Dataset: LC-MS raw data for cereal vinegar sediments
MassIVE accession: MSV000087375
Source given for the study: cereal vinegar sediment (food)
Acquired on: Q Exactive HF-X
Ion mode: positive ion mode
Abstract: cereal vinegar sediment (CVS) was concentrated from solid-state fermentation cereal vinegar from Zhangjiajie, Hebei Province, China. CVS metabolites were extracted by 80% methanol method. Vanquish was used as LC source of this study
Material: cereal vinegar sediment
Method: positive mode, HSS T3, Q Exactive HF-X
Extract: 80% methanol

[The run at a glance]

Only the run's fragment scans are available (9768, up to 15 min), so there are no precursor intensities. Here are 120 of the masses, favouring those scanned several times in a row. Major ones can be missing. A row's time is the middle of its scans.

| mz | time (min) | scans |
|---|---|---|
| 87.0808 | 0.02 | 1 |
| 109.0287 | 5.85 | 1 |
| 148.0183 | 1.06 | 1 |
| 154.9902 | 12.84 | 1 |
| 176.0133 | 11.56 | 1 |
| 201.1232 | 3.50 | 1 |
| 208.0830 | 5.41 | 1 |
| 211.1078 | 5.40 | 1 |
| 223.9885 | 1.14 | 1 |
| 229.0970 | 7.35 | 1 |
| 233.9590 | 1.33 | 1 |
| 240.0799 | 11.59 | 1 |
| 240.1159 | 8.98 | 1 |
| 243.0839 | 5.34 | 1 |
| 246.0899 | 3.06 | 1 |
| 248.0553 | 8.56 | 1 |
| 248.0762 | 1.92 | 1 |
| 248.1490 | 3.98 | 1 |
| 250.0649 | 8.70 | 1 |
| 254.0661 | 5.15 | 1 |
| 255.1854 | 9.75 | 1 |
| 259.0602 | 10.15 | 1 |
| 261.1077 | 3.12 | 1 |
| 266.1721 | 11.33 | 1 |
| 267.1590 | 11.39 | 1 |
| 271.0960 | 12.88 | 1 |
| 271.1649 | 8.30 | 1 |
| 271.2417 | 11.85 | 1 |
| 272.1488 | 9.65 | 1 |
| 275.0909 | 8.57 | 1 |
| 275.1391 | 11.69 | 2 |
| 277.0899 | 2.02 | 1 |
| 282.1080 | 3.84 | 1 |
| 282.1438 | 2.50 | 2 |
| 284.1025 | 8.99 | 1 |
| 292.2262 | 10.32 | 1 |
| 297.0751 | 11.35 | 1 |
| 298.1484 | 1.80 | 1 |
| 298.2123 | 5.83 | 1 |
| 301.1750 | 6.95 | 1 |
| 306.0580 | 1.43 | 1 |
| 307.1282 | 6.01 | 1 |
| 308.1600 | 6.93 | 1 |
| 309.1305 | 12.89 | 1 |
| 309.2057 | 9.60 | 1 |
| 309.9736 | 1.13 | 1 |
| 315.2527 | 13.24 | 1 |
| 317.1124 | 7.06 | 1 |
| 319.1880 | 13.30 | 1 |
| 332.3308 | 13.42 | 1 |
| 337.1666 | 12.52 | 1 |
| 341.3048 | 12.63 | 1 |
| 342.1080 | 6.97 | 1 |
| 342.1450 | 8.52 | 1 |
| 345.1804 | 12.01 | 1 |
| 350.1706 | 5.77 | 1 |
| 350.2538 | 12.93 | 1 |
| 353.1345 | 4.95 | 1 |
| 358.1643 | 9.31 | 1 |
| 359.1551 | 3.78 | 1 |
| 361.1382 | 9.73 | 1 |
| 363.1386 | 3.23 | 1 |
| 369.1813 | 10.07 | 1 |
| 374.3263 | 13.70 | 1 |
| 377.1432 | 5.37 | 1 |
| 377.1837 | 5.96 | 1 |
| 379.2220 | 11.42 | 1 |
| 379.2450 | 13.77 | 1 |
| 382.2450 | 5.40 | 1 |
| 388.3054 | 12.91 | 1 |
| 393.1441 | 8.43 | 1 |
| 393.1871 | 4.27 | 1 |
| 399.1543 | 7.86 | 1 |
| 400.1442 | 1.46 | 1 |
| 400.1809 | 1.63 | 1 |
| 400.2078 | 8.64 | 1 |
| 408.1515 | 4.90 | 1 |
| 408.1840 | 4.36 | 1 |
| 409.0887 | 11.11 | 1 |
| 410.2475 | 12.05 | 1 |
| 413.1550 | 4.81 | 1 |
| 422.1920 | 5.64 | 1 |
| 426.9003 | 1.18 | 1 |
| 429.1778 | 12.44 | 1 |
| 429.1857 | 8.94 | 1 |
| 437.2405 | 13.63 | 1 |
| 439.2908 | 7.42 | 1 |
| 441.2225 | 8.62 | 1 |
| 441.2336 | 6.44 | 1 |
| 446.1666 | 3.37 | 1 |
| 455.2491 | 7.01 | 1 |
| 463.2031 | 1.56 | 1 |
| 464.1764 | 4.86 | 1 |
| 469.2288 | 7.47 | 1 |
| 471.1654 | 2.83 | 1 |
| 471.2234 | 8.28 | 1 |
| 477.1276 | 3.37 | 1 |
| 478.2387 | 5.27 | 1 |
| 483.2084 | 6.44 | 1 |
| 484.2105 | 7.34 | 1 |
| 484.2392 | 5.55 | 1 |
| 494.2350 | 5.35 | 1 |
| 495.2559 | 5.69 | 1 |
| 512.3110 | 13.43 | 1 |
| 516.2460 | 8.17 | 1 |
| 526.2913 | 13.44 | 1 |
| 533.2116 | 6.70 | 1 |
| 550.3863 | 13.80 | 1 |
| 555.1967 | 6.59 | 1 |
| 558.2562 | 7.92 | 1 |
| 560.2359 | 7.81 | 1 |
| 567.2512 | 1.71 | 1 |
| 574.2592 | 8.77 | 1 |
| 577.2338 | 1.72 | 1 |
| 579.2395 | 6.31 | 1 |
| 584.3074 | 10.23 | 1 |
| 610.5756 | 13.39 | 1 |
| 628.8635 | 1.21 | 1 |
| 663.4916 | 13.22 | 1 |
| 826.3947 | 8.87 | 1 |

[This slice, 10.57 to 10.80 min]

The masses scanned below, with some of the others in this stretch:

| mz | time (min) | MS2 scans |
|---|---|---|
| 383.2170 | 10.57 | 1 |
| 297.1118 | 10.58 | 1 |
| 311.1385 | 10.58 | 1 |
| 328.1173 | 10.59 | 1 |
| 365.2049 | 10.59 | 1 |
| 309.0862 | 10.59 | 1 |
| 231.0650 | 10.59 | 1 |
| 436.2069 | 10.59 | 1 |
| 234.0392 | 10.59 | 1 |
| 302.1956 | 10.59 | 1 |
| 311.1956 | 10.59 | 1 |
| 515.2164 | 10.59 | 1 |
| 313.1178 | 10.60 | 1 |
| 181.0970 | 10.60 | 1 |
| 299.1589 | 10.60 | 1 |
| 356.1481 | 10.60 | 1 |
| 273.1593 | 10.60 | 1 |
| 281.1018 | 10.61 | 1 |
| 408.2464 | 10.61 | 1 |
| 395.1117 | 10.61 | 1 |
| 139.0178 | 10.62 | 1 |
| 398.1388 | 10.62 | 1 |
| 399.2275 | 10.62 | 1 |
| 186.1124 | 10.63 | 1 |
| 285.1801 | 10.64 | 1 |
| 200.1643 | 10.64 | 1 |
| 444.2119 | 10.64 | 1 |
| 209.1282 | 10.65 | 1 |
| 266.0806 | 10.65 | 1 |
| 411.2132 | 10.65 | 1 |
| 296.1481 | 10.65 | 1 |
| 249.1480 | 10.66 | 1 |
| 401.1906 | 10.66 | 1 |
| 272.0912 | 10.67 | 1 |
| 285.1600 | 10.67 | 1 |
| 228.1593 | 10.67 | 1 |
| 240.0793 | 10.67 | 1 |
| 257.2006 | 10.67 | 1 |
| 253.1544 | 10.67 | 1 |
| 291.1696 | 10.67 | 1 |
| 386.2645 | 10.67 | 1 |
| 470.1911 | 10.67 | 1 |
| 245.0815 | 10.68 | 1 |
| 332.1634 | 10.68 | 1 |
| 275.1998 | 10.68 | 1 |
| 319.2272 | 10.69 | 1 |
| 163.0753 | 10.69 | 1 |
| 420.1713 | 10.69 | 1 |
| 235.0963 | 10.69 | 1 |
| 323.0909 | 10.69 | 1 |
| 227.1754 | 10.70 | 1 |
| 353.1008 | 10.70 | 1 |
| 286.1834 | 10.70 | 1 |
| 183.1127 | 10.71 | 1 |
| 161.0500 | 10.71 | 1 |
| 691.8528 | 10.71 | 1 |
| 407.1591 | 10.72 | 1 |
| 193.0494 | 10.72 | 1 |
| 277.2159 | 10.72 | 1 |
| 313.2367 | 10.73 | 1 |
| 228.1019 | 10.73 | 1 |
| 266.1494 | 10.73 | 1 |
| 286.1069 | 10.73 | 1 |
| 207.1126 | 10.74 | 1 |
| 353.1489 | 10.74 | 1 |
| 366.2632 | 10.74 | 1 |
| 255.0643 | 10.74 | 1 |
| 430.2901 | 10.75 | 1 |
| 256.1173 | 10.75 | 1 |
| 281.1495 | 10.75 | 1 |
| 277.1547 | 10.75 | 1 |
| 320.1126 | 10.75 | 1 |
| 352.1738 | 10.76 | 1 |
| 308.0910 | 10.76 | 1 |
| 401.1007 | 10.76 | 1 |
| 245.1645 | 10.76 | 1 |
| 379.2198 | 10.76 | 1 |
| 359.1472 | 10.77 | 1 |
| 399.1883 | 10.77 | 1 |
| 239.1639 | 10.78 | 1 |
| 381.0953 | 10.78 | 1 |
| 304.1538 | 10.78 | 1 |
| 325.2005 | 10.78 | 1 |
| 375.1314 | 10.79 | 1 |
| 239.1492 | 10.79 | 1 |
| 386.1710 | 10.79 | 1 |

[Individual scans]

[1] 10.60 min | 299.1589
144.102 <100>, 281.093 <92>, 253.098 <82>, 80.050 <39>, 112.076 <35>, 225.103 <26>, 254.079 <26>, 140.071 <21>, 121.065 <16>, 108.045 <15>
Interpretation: Low-mass fragments fit 144.102 C7H14NO2+, 140.071 C7H10NO2+, 121.065 C8H9O+, 112.076 C6H10NO+, 108.045 C6H6NO+, 80.050 C5H6N+.

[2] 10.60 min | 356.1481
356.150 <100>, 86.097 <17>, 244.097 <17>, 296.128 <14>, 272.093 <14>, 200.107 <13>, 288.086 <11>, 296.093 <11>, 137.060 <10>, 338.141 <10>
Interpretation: C20H22NO5+; most likely C20H21NO5 as [M+H]+. No structure assigned. This scan alone may not settle the call.
Annotated peaks:
86.097 C5H12N+
137.060 C8H9O2+
200.107 C13H14NO+
244.097 C14H14NO3+
272.093 C15H14NO4+ (C5H8O lost)
296.093 C17H14NO4+ (C3H8O lost)
356.150 C20H22NO5+ (precursor)

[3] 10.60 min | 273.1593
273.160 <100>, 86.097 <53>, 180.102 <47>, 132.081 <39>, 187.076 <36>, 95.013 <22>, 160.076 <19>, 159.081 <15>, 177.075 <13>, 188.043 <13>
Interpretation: Tentative composition C16H21N2O2+. This ion alone may not settle the call.
Annotated peaks:
86.097 C5H12N+
95.013 C5H3O2+
132.081 C9H10N+
159.081 C11H11O+
160.076 C10H10NO+
180.102 C10H14NO2+ (C6H7N lost)
187.076 C12H11O2+ (C4H10N2 lost)
273.160 C16H21N2O2+ (precursor)

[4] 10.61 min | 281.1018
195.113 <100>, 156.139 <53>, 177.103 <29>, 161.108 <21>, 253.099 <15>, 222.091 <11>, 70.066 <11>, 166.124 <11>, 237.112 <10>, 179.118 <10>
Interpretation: Losses from the precursor: CO2 to 237.112. Low-mass fragments fit 161.108 C10H13N2+, 70.066 C4H8N+.

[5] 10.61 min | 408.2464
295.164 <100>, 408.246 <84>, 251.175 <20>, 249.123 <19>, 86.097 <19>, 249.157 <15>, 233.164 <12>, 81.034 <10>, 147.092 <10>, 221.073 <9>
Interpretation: C19H35N3NaO5+; most likely C19H35N3O5 as [M+Na]+. No structure assigned. This ion alone may not settle the call.
Annotated peaks:
81.034 C5H5O+
86.097 C5H12N+
147.092 C9H11N2+
251.175 C12H24N2NaO2+
295.164 C13H24N2NaO4+
408.246 C19H35N3NaO5+ (precursor)

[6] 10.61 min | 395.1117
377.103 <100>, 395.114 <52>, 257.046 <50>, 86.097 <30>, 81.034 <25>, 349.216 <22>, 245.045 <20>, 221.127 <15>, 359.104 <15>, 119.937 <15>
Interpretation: Losses from the precursor: H2O to 377.103. Low-mass fragments fit 86.097 C5H12N+, 81.034 C5H5O+. Possible markers: 86.097 (leucine or isoleucine immonium). Tentative formulas, best first: C17H20ClN4O5+, score 0.17.

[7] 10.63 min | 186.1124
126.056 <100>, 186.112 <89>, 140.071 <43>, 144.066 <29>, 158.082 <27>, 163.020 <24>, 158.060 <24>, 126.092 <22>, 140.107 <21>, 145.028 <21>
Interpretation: The ion is C9H16NO3+.
Annotated peaks:
126.056 C6H8NO2+ (C3H8O lost)
126.092 C7H12NO+ (C2H4O2 lost)
140.071 C7H10NO2+ (C2H6O lost)
140.107 C8H14NO+ (CH2O2 lost)
144.066 C6H10NO3+ (C3H6 lost)
158.082 C7H12NO3+ (C2H4 lost)
186.112 C9H16NO3+ (precursor)

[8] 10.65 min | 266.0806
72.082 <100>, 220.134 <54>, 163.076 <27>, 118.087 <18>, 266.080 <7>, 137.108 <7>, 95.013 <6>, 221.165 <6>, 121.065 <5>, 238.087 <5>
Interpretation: Low-mass fragments fit 137.108 C8H13N2+, 118.087 C5H12NO2+, 95.013 C5H3O2+, 72.082 C4H10N+.

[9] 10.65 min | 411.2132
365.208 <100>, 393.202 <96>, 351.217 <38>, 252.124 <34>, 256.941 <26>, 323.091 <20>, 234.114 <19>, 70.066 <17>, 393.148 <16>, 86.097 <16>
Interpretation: Low-mass fragments fit 86.097 C5H12N+. Possible markers: 86.097 (leucine or isoleucine immonium).

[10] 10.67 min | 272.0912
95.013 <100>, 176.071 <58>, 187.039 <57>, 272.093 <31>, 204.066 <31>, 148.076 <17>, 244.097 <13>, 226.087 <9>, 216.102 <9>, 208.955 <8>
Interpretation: The ion is C15H14NO4+.
Annotated peaks:
95.013 C5H3O2+
148.076 C9H10NO+
176.071 C10H10NO2+ (C5H4O2 lost)
187.039 C11H7O3+ (C4H7NO lost)
204.066 C11H10NO3+ (C4H4O lost)
216.102 C13H14NO2+ (C2O2 lost)
226.087 C14H12NO2+ (CH2O2 lost)
244.097 C14H14NO3+ (CO lost)
272.093 C15H14NO4+ (precursor)

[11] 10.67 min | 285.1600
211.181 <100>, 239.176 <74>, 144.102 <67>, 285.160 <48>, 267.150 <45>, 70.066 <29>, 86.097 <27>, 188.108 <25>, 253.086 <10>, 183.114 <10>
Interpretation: Losses from the precursor: H2O to 267.150. Low-mass fragments fit 86.097 C5H12N+. Possible markers: 86.097 (leucine or isoleucine immonium).

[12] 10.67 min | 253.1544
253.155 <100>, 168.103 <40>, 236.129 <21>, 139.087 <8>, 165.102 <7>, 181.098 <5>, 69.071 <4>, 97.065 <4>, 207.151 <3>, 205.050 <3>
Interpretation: The ion is C13H21N2O3+.
Annotated peaks:
69.071 C5H9+
97.065 C6H9O+
139.087 C7H11N2O+
165.102 C9H13N2O+ (C4H8O2 lost)
168.103 C9H14NO2+ (C4H7NO lost)
181.098 C9H13N2O2+ (C4H8O lost)
207.151 C12H19N2O+ (CH2O2 lost)
236.129 C13H18NO3+ (NH3 lost)
253.155 C13H21N2O3+ (precursor)

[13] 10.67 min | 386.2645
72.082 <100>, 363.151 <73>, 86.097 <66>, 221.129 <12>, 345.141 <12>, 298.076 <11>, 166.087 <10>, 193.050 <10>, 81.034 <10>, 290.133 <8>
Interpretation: Appears at about the same time as scan 5, and together they fit one molecule, C19H35N3O5, as [M+Na]+ there and [M+H]+ here. That would make the ion C19H36N3O5+.
Annotated peaks:
72.082 C4H10N+
81.034 C5H5O+
86.097 C5H12N+
166.087 C9H12NO2+
193.050 C10H9O4+

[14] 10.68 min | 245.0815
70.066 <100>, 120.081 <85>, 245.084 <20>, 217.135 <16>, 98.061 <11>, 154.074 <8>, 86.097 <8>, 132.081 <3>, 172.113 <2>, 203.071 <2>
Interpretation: Low-mass fragments fit 98.061 C5H8NO+, 86.097 C5H12N+, 70.066 C4H8N+. Possible markers: 70.066 (proline immonium).

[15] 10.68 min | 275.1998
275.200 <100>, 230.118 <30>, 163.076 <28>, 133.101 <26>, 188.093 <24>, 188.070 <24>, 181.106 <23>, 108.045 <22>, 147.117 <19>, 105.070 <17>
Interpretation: Tentative composition C18H27O2+. This scan alone may not settle the call.

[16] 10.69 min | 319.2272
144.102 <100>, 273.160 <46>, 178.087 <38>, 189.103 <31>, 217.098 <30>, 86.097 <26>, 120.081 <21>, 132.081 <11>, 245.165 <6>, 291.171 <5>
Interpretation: Low-mass fragments fit 86.097 C5H12N+. Possible markers: 86.097 (leucine or isoleucine immonium).

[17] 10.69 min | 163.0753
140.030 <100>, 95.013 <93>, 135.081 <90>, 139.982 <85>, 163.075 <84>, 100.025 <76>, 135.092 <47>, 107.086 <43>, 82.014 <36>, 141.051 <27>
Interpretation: The ion is C10H11O2+.

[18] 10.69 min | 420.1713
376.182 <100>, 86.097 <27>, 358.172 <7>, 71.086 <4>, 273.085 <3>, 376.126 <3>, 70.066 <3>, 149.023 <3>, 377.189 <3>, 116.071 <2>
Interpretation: Low-mass fragments fit 86.097 C5H12N+. Possible markers: 86.097 (leucine or isoleucine immonium). Tentative formulas, best first: C14H30NO13+, score 0.42.

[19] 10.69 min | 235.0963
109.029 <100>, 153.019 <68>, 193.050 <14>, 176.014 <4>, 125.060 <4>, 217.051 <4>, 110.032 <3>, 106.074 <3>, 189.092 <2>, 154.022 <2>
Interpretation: The ion is C13H15O4+.
Annotated peaks:
109.029 C6H5O2+
153.019 C7H5O4+ (C6H10 lost)
193.050 C10H9O4+ (C3H6 lost)

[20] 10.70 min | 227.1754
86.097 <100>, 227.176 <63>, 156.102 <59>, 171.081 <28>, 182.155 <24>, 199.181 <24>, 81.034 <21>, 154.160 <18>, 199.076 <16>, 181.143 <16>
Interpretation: C12H23N2O2+; most likely C12H22N2O2 as [M+H]+. No structure assigned. Class: Carboxylic acids and derivatives.
Annotated peaks:
81.034 C5H5O+
86.097 C5H12N+
154.160 C10H20N+ (C2H3NO2 lost)
156.102 C8H14NO2+ (C4H9N lost)
182.155 C11H20NO+ (CH3NO lost)
199.181 C11H23N2O+ (CO lost)
227.176 C12H23N2O2+ (precursor)

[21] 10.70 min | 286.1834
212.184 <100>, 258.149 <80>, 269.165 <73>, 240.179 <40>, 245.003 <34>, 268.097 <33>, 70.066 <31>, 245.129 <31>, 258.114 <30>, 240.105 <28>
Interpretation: Tentative composition C14H25N2O4+. What was isolated is the M+1 isotope of that ion.

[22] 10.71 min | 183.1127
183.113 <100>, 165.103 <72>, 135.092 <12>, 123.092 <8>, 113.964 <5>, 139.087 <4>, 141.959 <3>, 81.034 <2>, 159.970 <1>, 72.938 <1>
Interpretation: The ion is C9H15N2O2+.
Annotated peaks:
123.092 C7H11N2+ (C2H4O2 lost)
135.092 C8H11N2+ (CH4O2 lost)
139.087 C7H11N2O+ (C2H4O lost)
165.103 C9H13N2O+ (H2O lost)
183.113 C9H15N2O2+ (precursor)

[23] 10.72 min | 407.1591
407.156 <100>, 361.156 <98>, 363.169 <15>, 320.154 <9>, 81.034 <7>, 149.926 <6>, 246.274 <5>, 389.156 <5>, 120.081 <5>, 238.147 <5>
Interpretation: Losses from the precursor: CH2O2 to 361.156. Tentative formulas, best first: C23H23N2O5+, score 0.55. Top candidate: [M+H]+ of C23H22N2O5. Under C23H23N2O5+: fragments: 361.156 C22H21N2O3+, 120.081 C8H10N+, 81.034 C5H5O+.

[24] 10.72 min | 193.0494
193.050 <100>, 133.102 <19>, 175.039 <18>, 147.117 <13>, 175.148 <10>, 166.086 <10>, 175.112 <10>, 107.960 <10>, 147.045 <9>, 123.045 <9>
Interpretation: Tentative composition C10H9O4+.

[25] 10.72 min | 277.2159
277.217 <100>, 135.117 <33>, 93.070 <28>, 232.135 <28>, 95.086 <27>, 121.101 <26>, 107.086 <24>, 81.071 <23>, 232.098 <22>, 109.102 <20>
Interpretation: Low-mass fragments fit 135.117 C10H15+, 121.101 C9H13+, 109.102 C8H13+, 107.086 C8H11+, 95.086 C7H11+, 93.070 C7H9+, 81.071 C6H9+.

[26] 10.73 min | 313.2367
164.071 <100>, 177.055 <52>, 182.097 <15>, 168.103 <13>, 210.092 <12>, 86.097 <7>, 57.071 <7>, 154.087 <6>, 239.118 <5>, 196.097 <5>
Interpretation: Low-mass fragments fit 86.097 C5H12N+.

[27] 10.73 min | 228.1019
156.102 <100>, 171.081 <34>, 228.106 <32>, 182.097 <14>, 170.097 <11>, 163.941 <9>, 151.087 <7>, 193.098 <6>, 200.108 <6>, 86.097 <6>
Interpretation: Tentative composition C14H14NO2+. This ion alone may not settle the call.

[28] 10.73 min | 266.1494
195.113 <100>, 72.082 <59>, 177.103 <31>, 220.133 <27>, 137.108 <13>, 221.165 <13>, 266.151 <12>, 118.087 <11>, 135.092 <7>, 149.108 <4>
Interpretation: Losses from the precursor: C5H7NO3 to 137.108. Low-mass fragments fit 137.108 C8H13N2+, 135.092 C8H11N2+, 118.087 C5H12NO2+, 72.082 C4H10N+. Tentative formulas, best first: C13H20N3O3+, score 0.42.

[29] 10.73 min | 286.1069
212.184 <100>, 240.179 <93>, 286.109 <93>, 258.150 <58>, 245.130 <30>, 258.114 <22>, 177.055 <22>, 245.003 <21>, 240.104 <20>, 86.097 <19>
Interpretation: Tentative composition C16H16NO4+. This ion alone may not settle the call. Some main peaks are unassigned, so the spectrum may be mixed.

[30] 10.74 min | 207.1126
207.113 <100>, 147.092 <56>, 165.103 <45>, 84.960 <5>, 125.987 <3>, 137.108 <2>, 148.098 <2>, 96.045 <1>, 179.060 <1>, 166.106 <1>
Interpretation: The ion is C11H15N2O2+.
Annotated peaks:
147.092 C9H11N2+ (C2H4O2 lost)
165.103 C9H13N2O+ (C2H2O lost)
207.113 C11H15N2O2+ (precursor)

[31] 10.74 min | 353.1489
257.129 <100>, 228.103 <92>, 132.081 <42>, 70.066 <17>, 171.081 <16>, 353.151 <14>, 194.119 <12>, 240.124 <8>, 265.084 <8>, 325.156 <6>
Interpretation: C20H21N2O4+; most likely C20H20N2O4 as [M+H]+. No structure assigned. Class: Carboxylic acids and derivatives.
Annotated peaks:
70.066 C4H8N+
132.081 C9H10N+
171.081 C12H11O+
194.119 C11H16NO2+
228.103 C14H14NO2+
257.129 C15H17N2O2+ (C5H4O2 lost)
325.156 C19H21N2O3+ (CO lost)
353.151 C20H21N2O4+ (precursor)

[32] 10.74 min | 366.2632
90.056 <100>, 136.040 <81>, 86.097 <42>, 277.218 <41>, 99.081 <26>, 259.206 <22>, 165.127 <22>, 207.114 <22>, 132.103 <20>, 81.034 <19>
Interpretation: Tentative composition C21H36NO4+.
Annotated peaks:
81.034 C5H5O+
86.097 C5H12N+
90.056 C3H8NO2+
99.081 C6H11O+
132.103 C6H14NO2+
136.040 C7H6NO2+
165.127 C11H17O+
259.206 C18H27O+
277.218 C18H29O2+ (C3H7NO2 lost)

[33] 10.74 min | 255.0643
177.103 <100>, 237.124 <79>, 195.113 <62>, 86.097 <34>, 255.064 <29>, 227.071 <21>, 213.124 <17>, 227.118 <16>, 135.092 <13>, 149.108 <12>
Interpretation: Losses from the precursor: CO to 227.071. Low-mass fragments fit 135.092 C8H11N2+, 86.097 C5H12N+. Possible markers: 86.097 (leucine or isoleucine immonium).

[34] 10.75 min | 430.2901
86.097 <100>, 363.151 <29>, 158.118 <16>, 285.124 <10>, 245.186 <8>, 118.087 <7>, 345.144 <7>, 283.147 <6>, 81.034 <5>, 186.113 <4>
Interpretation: C21H40N3O6+; most likely C21H39N3O6 as [M+H]+. No structure assigned. This ion alone may not settle the call.
Annotated peaks:
81.034 C5H5O+
86.097 C5H12N+
118.087 C5H12NO2+
158.118 C8H16NO2+
186.113 C9H16NO3+

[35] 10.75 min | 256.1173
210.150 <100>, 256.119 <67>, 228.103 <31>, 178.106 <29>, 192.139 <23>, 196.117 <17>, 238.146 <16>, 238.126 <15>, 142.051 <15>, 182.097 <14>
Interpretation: Tentative composition C12H18NO5+. This ion alone may not settle the call.

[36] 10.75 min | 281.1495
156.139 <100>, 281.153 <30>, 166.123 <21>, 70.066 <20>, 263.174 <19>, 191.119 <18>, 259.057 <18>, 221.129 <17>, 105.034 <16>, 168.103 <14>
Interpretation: Tentative composition C14H21N2O4+. This ion alone may not settle the call.
Annotated peaks:
70.066 C4H8N+
105.034 C7H5O+
156.139 C9H18NO+
166.123 C10H16NO+
168.103 C9H14NO2+
191.119 C11H15N2O+ (C3H6O3 lost)
221.129 C12H17N2O2+ (C2H4O2 lost)
281.153 C14H21N2O4+ (precursor)

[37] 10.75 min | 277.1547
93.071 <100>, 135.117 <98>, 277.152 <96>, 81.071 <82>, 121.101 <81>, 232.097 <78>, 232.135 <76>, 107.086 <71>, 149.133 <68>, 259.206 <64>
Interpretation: Tentative composition C15H21N2O3+.
Annotated peaks:
81.071 C6H9+
93.071 C7H9+
107.086 C8H11+
121.101 C9H13+
135.117 C10H15+
149.133 C11H17+
232.097 C13H14NO3+ (C2H7N lost)
232.135 C14H18NO2+ (CH3NO lost)

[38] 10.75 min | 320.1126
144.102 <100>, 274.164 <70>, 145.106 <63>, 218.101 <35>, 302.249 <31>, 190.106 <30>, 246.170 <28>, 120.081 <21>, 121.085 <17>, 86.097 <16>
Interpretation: Tentative composition C16H18NO6+. This ion alone may not settle the call.

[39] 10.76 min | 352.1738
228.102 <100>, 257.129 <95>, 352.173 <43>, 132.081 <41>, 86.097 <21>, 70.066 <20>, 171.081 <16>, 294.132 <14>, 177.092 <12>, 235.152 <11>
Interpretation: Low-mass fragments fit 132.081 C9H10N+, 86.097 C5H12N+, 70.066 C4H8N+. Possible markers: 86.097 (leucine or isoleucine immonium), 70.066 (proline immonium).

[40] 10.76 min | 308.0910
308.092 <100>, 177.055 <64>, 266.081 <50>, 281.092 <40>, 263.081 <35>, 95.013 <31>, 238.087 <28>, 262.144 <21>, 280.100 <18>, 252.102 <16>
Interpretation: Tentative composition C18H14NO4+.
Annotated peaks:
95.013 C5H3O2+
177.055 C10H9O3+
238.087 C15H12NO2+ (C3H2O2 lost)
252.102 C16H14NO2+ (C2O2 lost)
266.081 C16H12NO3+ (C2H2O lost)
308.092 C18H14NO4+ (precursor)

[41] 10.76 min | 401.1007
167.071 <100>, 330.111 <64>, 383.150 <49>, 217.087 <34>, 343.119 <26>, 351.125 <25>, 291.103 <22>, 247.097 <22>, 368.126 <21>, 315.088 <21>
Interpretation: Likely calcium adduct ion: CaC18H21N2O6+.

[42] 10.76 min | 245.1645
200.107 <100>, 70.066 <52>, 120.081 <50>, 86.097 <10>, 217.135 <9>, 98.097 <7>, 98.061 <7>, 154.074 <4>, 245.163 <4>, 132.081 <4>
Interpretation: Tentative composition C15H21N2O+.
Annotated peaks:
70.066 C4H8N+
86.097 C5H12N+
98.061 C5H8NO+
98.097 C6H12N+
120.081 C8H10N+
200.107 C13H14NO+ (C2H7N lost)
217.135 C13H17N2O+ (C2H4 lost)

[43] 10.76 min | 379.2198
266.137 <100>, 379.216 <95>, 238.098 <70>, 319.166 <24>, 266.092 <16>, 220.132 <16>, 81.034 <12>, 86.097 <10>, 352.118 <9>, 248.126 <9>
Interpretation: Low-mass fragments fit 86.097 C5H12N+, 81.034 C5H5O+.

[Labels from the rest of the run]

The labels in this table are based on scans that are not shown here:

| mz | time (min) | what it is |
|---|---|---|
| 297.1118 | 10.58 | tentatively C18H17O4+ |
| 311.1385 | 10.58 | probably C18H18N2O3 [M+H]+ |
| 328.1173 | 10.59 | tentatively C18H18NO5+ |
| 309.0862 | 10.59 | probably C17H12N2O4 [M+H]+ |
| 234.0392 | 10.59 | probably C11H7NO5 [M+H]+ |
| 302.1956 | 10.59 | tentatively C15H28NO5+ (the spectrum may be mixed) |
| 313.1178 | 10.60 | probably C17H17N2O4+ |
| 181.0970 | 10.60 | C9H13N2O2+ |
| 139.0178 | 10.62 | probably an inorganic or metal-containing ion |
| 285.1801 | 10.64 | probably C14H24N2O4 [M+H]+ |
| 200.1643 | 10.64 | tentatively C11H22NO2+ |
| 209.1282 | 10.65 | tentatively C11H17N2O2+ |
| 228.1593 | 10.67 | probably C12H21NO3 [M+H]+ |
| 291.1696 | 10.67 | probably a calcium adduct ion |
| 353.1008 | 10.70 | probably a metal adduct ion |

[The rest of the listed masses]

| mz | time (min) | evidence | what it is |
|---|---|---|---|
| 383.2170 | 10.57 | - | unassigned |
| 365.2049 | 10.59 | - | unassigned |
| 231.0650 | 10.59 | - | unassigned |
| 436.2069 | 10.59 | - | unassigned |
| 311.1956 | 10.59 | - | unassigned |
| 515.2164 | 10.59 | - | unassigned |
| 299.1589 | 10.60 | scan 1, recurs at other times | unassigned (perhaps background, or a peak's tail) |
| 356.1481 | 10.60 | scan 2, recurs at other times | probably C20H21NO5 [M+H]+ (perhaps background, or a peak's tail) |
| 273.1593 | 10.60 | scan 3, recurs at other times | tentatively C16H21N2O2+ (perhaps background, or a peak's tail) |
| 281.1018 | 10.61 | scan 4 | unassigned |
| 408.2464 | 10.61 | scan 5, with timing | probably [M+Na]+ of the molecule that gives 386.2645 (C19H35N3O5) |
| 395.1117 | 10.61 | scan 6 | unassigned |
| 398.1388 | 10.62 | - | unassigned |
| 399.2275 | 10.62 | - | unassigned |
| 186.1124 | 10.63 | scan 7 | C9H16NO3+ |
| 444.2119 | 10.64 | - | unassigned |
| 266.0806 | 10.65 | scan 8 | unassigned |
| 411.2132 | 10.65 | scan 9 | unassigned |
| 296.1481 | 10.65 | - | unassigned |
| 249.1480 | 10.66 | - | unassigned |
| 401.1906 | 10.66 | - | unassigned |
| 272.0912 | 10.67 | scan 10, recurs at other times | C15H14NO4+ (perhaps background, or a peak's tail) |
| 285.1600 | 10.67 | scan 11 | unassigned |
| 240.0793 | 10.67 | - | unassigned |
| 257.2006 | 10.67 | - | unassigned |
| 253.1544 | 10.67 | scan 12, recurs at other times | C13H21N2O3+ (perhaps background, or a peak's tail) |
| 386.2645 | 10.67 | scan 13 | probably C19H35N3O5 [M+H]+ |
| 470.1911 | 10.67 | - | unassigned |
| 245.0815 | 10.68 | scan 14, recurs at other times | unassigned (perhaps background, or a peak's tail) |
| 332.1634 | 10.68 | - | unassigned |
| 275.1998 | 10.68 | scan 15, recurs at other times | tentatively C18H27O2+ (perhaps background, or a peak's tail) |
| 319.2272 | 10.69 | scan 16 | unassigned |
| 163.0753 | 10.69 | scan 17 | probably C10H11O2+ |
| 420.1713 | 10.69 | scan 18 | unassigned |
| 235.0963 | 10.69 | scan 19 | C13H15O4+ |
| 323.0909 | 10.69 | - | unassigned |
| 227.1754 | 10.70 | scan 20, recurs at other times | probably C12H22N2O2 [M+H]+ (perhaps background, or a peak's tail) |
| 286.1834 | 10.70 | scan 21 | perhaps an isotope peak of C14H25N2O4+ |
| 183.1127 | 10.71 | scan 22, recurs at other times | C9H15N2O2+ (perhaps background, or a peak's tail) |
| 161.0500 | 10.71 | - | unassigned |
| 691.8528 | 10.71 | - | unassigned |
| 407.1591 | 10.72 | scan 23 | unassigned |
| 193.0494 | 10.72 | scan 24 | tentatively C10H9O4+ |
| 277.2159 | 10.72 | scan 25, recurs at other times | unassigned (perhaps background, or a peak's tail) |
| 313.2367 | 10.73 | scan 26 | unassigned |
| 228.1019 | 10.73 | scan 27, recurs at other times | tentatively C14H14NO2+ (perhaps background, or a peak's tail) |
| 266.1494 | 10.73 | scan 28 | unassigned |
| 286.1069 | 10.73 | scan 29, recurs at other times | tentatively C16H16NO4+ (the spectrum may be mixed) (perhaps background, or a peak's tail) |
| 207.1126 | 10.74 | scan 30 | C11H15N2O2+ |
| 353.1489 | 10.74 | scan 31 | probably C20H20N2O4 [M+H]+ |
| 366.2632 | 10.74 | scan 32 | tentatively C21H36NO4+ |
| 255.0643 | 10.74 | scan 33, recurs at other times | unassigned (perhaps background, or a peak's tail) |
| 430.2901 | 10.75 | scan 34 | probably C21H39N3O6 [M+H]+ |
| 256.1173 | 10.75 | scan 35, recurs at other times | tentatively C12H18NO5+ (perhaps background, or a peak's tail) |
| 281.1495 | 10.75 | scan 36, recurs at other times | tentatively C14H21N2O4+ (perhaps background, or a peak's tail) |
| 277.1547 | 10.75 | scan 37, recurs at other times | tentatively C15H21N2O3+ (perhaps background, or a peak's tail) |
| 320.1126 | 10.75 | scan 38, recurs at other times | tentatively C16H18NO6+ (perhaps background, or a peak's tail) |
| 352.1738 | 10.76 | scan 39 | unassigned |
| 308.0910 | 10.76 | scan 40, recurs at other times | tentatively C18H14NO4+ (perhaps background, or a peak's tail) |
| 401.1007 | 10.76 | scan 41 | probably a calcium adduct ion |
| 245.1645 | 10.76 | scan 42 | tentatively C15H21N2O+ |
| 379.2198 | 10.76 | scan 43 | unassigned |
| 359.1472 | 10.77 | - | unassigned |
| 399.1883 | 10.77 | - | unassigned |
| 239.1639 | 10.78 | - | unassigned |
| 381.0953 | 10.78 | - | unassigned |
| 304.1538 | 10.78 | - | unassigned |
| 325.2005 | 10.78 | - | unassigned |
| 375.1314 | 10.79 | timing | probably [M+Na]+ of the molecule that gives 353.1489 (C20H20N2O4) |
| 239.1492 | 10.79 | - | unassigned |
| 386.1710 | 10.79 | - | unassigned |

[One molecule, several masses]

- At 10.67 min, 2 masses probably come from one molecule, C19H35N3O5: 386.2645 [M+H]+ and 408.2464 [M+Na]+.
- At 10.74 min, 2 masses probably come from one molecule, C20H20N2O4: 353.1489 [M+H]+ and 375.1314 [M+Na]+.